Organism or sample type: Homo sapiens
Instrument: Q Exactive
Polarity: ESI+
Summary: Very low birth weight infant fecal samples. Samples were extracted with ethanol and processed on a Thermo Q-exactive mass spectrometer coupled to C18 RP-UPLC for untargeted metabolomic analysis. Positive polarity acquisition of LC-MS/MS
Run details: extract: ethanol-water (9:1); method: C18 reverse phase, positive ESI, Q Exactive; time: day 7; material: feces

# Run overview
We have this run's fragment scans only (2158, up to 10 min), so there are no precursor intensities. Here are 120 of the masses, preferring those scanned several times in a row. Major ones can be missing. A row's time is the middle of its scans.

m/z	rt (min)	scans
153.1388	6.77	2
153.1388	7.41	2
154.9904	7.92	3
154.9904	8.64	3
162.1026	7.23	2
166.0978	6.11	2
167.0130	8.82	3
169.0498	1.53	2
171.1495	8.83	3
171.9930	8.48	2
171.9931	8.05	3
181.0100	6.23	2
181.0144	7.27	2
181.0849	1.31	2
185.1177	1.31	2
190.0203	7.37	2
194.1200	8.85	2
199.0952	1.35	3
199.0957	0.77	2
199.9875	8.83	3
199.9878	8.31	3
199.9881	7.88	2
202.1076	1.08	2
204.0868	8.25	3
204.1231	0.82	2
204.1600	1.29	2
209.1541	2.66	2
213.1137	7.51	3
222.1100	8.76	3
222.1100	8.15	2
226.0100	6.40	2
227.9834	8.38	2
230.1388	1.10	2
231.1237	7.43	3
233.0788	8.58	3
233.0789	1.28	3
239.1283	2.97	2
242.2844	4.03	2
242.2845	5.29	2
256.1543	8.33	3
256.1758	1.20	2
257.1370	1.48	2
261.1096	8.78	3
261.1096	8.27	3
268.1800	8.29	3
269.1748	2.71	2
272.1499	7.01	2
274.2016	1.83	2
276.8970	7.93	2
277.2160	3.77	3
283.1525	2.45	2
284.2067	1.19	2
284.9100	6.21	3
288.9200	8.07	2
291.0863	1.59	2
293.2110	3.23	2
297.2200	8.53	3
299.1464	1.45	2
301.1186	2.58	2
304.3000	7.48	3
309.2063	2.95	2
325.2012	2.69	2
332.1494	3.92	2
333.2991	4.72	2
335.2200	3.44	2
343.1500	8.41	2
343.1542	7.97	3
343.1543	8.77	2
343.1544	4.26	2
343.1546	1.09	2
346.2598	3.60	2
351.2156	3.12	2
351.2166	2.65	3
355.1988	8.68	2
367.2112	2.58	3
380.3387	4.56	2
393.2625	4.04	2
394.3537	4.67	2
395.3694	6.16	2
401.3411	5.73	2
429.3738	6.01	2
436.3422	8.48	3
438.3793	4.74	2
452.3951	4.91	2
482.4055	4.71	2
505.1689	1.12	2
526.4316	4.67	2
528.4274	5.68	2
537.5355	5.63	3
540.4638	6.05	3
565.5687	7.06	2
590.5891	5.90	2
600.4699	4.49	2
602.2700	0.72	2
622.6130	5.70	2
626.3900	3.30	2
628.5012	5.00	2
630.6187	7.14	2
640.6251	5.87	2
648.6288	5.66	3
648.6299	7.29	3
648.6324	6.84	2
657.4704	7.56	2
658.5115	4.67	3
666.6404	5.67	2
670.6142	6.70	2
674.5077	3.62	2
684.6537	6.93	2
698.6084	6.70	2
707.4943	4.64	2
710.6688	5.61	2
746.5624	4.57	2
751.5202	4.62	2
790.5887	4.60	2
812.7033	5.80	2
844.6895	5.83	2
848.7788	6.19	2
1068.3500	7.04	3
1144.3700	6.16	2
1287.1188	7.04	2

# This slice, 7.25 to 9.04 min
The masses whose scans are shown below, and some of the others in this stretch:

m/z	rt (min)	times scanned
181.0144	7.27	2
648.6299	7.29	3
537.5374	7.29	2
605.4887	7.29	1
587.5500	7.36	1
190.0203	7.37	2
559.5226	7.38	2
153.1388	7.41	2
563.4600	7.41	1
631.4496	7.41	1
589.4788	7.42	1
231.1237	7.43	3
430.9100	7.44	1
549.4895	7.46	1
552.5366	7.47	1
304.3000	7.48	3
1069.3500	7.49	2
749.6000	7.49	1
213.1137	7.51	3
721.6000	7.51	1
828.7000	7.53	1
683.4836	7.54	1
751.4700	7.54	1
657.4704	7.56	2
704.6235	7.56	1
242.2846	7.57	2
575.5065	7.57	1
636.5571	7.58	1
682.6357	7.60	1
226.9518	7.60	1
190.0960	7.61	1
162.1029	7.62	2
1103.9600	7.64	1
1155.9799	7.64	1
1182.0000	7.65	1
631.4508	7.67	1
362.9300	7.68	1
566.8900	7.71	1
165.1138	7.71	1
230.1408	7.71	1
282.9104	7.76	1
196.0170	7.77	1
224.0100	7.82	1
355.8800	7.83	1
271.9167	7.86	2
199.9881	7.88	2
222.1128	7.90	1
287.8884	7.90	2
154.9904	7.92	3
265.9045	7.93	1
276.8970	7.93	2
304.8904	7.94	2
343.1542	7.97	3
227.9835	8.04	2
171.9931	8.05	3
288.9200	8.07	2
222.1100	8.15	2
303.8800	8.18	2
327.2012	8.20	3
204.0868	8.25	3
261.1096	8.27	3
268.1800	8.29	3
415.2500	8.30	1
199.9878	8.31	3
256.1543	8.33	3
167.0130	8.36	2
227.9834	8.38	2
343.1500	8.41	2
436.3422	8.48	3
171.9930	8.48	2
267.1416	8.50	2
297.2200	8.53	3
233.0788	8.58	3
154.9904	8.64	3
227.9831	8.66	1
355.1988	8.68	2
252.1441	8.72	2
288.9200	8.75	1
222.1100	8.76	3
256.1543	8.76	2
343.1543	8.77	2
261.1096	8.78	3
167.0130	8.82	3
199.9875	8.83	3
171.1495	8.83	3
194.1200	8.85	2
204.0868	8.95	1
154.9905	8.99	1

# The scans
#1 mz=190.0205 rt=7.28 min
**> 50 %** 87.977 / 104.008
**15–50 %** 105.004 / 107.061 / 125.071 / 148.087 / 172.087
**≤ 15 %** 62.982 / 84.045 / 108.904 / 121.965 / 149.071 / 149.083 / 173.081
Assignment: Formula: undetermined. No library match.

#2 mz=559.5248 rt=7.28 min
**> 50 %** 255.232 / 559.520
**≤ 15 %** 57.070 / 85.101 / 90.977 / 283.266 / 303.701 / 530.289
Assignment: Small ions: 85.101 C6H13+, 57.070 C4H9+. Formula: undetermined. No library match.

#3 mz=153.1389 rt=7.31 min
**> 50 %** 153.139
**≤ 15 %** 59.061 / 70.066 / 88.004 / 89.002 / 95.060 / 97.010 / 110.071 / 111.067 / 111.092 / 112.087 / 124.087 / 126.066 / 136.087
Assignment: Losses from the precursor: C3H6 to 111.092. Ion formula probably C9H17N2+. A better scan would help confirm this.

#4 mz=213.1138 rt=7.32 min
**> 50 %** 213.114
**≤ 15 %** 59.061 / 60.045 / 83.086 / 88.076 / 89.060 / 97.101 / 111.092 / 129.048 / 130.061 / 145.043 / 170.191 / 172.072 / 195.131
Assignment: Ion formula probably C12H13N4+. Another ion of the same compound would help confirm this.

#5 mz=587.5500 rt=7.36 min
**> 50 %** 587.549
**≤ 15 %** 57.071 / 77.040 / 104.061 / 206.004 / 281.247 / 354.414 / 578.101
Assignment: Tentatively N-[2-(hexadecanoylamino)ethyl]octadecanamide, CCCCCCCCCCCCCCCCCC(=O)NCCNC(=O)CCCCCCCCCCCCCCC or a related isomer (C36H72N2O2, [M+Na]+). Another ion of the same compound would help confirm this.

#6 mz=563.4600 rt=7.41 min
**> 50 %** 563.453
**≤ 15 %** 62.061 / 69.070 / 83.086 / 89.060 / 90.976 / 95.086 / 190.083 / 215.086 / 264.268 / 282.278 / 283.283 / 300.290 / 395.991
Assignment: Small ions: 95.086 C7H11+, 89.060 C4H9O2+, 83.086 C6H11+, 69.070 C5H9+, 62.061 C2H8NO+. Ranked ion formulas (unconfirmed): C30H63N2O7+ 0.11. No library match.

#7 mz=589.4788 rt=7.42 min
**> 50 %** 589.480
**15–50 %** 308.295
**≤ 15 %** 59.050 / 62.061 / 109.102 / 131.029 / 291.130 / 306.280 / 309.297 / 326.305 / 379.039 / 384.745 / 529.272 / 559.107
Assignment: Small ions: 109.102 C8H13+, 62.061 C2H8NO+. Formula: undetermined. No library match.

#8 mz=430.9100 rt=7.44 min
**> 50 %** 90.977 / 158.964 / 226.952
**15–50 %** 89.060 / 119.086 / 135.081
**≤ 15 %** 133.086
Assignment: Likely salt cluster ion.

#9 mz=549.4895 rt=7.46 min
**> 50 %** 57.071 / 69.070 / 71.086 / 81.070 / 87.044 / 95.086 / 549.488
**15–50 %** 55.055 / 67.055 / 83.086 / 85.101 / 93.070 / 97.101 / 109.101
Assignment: Assigned ions: 95.086 C7H11+, 69.070 C5H9+, 57.071 C4H9+. C35H65O4+; most likely C35H66O5 as [M+H-H2O]+. No structure assigned. Likely class: Glycerolipids.

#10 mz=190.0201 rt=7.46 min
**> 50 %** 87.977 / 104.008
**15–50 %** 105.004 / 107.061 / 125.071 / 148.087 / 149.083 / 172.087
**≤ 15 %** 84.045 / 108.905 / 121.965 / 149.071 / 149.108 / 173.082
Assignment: Formula: undetermined. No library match.

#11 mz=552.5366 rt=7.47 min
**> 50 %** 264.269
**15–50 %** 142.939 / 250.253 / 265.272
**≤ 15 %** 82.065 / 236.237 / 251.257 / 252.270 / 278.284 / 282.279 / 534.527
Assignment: Lipid: Cer 35:1;O2 (C35H69NO3, [M+H]+).

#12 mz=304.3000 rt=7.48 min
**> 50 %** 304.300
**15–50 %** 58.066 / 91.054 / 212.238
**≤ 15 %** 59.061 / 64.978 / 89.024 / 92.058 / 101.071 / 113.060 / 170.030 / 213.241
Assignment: Benzododecinium, CCCCCCCCCCCC[N+](C)(C)Cc1ccccc1 or a close isomer (C21H38N, [M]+). Likely class: Benzene and substituted derivatives.

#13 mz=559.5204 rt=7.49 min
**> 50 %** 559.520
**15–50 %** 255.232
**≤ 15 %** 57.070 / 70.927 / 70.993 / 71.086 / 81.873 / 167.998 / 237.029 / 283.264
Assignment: Fragment formulas: 283.264 C18H35O2+, 255.232 C16H31O2+, 71.086 C5H11+, 57.070 C4H9+. Ion formula probably C36H67N2O2+.

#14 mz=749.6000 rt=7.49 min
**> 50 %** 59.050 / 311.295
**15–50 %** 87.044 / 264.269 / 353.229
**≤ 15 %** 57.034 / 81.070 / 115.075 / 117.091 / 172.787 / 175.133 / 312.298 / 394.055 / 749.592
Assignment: Small ions: 87.044 C4H7O2+, 81.070 C6H9+, 59.050 C3H7O+, 57.034 C3H5O+. Formula: undetermined. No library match.

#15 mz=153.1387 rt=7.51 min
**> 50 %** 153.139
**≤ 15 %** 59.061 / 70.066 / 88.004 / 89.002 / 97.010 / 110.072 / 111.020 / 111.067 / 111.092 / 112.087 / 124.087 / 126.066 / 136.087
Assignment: Losses from the precursor: C3H6 to 111.092. Ion formula probably C9H17N2+. A better scan would help confirm this.

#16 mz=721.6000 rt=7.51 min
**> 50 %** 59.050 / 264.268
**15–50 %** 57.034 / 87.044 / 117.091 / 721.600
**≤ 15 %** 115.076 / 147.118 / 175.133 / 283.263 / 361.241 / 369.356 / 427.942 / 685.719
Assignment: Small ions: 115.076 C6H11O2+, 87.044 C4H7O2+, 59.050 C3H7O+, 57.034 C3H5O+. Ranked ion formulas (unconfirmed): C43H82N2O4P+ 0.12. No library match.

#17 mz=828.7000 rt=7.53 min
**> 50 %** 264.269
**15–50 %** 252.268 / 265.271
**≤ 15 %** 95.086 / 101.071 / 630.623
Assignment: Fragments: 630.623 C42H80NO2+, 264.269 C18H34N+, 252.268 C17H34N+, 95.086 C7H11+. [M+H]+ of HexCer 42:1;O3, C48H93NO9.

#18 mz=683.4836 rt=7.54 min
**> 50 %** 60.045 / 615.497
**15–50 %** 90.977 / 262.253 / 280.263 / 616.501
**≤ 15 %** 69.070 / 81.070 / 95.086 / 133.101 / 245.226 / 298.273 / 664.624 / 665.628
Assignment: Small ions: 133.101 C10H13+, 95.086 C7H11+, 81.070 C6H9+, 69.070 C5H9+, 60.045 C2H6NO+. Formula: undetermined. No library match.

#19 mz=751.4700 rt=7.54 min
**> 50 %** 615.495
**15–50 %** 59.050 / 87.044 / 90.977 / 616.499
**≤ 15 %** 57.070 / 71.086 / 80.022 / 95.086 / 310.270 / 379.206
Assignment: Small ions: 95.086 C7H11+, 87.044 C4H7O2+, 59.050 C3H7O+. Formula: undetermined. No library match.

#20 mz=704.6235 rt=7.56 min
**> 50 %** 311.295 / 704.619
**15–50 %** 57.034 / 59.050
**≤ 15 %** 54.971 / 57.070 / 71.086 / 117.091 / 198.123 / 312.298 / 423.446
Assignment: Small ions: 71.086 C5H11+, 59.050 C3H7O+, 57.070 C4H9+, 57.034 C3H5O+. Ranked ion formulas (unconfirmed): C44H82NO5+ 0.19. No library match.

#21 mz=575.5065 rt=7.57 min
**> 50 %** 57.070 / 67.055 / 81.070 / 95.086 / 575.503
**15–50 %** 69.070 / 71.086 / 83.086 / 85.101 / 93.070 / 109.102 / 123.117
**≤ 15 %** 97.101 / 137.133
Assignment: The ion is C37H67O4+. Likely class: Glycerolipids.

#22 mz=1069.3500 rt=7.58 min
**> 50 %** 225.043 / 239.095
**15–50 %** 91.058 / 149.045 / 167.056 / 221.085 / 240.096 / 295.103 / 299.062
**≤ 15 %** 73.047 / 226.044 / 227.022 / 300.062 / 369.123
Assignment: Likely siloxane background ion.

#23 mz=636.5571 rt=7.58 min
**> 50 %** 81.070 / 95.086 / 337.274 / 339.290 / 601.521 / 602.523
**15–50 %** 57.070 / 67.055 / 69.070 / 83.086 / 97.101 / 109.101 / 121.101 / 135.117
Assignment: Fragments are those of a diacylglycerol. Mass fits DG 18:1_18:2, C39H70O5, as [M+NH4]+.

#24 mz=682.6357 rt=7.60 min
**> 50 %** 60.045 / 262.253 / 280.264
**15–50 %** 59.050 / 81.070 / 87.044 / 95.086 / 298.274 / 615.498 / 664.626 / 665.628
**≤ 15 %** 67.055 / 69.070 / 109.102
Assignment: Peaks explained: 280.264 C18H34NO+, 262.253 C18H32N+, 60.045 C2H6NO+. C42H84NO5+; most likely C42H83NO5 as [M+H]+. No structure assigned.

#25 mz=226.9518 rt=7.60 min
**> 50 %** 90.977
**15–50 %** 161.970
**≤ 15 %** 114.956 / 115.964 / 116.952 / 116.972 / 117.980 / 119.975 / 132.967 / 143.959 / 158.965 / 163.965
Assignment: Likely salt cluster ion.

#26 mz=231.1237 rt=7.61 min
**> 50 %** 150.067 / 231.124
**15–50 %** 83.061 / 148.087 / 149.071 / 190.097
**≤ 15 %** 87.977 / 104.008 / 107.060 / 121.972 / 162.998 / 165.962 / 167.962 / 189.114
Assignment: Losses from the precursor: C2H2O to 189.114. The ion is C12H15N4O+. A better scan would help confirm this.

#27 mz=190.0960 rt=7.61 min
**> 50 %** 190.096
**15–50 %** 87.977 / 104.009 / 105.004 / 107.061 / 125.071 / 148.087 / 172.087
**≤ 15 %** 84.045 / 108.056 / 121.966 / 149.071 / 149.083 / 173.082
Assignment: Small ions: 107.061 C6H7N2+, 84.045 C4H6NO+. Formula: undetermined. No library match.

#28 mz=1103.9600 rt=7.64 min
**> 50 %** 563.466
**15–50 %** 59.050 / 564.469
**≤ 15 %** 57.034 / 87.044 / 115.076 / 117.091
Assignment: Small ions: 87.044 C4H7O2+, 59.050 C3H7O+, 57.034 C3H5O+. Formula: undetermined. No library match.

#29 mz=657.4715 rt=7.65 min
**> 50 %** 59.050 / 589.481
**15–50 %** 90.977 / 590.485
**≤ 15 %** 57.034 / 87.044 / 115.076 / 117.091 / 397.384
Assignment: Small ions: 87.044 C4H7O2+, 59.050 C3H7O+, 57.034 C3H5O+. Formula: undetermined. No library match.

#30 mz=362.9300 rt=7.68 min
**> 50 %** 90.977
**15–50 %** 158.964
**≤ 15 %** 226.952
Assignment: Likely salt cluster ion.

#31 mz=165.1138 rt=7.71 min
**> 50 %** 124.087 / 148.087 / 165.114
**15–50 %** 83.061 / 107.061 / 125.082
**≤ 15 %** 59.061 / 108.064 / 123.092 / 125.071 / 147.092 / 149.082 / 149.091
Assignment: The ion is C8H13N4+.

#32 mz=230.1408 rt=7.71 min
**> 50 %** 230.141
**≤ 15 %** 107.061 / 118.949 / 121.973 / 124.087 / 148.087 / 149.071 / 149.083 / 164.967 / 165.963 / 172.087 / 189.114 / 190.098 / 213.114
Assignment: Peaks explained: 189.114 C10H13N4+, 148.087 C8H10N3+, 124.087 C6H10N3+, 107.061 C6H7N2+. The ion is C12H16N5+.

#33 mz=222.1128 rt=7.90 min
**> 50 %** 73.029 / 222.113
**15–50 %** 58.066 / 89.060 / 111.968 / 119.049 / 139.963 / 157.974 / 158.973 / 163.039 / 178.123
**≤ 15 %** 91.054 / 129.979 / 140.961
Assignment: The ion is C12H16NO3+.
Candidates for C12H16NO3 [M]+, with the chance of each: C[N+](C)(C)C(C(=O)O)C(=O)c1ccccc1 (in silico), p=13%; C[N+](C)(C)CC(=O)c1ccc(C(=O)O)cc1 (in silico), p=3%; something else, p=84%

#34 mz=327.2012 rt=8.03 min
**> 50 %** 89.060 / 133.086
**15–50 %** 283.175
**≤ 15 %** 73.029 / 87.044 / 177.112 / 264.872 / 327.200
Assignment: heptaethylene glycol, OCCOCCOCCOCCOCCOCCOCCO or a close isomer (C14H30O8, [M+H]+). Likely class: Organooxygen compounds.
Candidates for C14H30O8 [M+H]+, with the chance of each: heptaethylene glycol, OCCOCCOCCOCCOCCOCCOCCO, p=49%; something else, p=51%

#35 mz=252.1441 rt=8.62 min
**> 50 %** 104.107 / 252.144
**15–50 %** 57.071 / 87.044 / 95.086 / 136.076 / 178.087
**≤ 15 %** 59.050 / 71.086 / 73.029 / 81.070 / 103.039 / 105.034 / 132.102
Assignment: Assigned ions: 136.076 C8H10NO+, 104.107 C5H14NO+, 95.086 C7H11+, 87.044 C4H7O2+. C10H22NO6+; most likely C10H22NO6 as [M]+. No structure assigned.
Candidates for C10H22NO6 [M]+, with the chance of each: C[N+](C)(C)CCOC(=O)C(O)C(O)C(O)CO (in silico), p=19%; something else, p=81%

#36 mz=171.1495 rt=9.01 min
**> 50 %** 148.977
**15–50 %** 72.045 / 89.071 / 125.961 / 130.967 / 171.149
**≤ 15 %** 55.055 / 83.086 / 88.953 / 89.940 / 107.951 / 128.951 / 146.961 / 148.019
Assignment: Ion formula probably C9H19N2O+. Much of the strong signal is not assigned to this ion.

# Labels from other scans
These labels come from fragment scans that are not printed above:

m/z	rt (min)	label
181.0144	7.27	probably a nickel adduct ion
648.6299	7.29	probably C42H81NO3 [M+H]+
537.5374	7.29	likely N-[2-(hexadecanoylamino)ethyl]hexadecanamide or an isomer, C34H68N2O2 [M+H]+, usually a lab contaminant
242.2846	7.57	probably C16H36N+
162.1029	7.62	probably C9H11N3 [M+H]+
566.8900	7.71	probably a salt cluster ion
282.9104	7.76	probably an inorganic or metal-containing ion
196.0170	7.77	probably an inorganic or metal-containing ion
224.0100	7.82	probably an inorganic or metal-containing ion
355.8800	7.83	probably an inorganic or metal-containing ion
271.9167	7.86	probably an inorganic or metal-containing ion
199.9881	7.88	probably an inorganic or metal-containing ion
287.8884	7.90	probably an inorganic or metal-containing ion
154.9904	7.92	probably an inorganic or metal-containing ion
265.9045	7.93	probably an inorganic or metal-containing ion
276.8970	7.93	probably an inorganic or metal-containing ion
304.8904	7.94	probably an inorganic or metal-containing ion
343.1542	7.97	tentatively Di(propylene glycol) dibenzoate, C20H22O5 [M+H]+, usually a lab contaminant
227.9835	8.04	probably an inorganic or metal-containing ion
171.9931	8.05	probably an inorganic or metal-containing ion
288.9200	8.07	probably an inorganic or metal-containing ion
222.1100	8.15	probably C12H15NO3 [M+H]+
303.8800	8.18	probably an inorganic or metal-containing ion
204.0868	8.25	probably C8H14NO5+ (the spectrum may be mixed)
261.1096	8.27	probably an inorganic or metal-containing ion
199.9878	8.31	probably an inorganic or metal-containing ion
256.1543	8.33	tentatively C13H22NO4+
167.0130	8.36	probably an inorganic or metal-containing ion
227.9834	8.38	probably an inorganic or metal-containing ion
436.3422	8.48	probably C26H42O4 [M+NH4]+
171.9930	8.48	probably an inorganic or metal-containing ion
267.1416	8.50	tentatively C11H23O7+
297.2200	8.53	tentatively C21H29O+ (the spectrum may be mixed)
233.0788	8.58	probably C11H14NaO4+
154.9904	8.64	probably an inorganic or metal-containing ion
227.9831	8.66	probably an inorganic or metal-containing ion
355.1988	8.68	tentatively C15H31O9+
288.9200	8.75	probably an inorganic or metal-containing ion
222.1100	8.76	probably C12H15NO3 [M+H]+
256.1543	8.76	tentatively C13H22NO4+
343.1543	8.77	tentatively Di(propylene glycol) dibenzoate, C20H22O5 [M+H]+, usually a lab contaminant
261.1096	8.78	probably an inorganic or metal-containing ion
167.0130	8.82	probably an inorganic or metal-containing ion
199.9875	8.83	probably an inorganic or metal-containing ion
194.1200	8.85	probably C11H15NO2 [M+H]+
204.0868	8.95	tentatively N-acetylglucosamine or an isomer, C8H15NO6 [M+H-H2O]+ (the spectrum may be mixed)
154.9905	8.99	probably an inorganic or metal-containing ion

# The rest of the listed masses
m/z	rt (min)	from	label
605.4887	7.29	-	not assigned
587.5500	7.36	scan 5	tentatively N-[2-(hexadecanoylamino)ethyl]octadecanamide or an isomer, C36H72N2O2 [M+Na]+, usually a lab contaminant
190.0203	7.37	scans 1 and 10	not assigned
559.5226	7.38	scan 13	tentatively C36H67N2O2+
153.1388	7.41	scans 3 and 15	tentatively C9H17N2+
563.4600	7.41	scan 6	not assigned
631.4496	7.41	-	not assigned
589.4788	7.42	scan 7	not assigned
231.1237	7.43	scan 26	probably C12H15N4O+
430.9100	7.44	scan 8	probably a salt cluster ion
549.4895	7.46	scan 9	probably C35H66O5 [M+H-H2O]+
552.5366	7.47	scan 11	Cer 35:1;O2, C35H69NO3 [M+H]+
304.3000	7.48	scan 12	Benzododecinium or an isomer, C21H38N [M]+, usually a lab contaminant
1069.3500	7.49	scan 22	probably a siloxane background ion
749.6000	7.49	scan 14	not assigned
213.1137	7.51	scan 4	tentatively C12H13N4+
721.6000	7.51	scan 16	not assigned
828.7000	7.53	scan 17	HexCer 42:1;O3, C48H93NO9 [M+H]+
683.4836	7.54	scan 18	not assigned
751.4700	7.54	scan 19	not assigned
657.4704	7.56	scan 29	not assigned
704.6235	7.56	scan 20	not assigned
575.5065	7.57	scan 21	C37H67O4+
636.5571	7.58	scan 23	DG 18:1_18:2, C39H70O5 [M+NH4]+
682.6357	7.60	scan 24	probably C42H83NO5 [M+H]+
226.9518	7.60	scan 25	probably a salt cluster ion
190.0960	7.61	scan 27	not assigned
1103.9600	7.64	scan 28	not assigned
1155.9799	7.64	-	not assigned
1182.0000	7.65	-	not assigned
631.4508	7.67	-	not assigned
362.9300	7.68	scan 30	probably a salt cluster ion
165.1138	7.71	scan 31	C8H13N4+
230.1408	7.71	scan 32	C12H16N5+
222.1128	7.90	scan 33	C12H16NO3+
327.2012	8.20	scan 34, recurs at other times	heptaethylene glycol or an isomer, C14H30O8 [M+H]+, usually a lab contaminant (perhaps background, or a peak's tail)
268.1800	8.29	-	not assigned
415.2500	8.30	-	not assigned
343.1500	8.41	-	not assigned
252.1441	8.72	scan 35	probably C10H22NO6 [M]+
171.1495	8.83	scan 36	tentatively C9H19N2O+ (the spectrum may be mixed)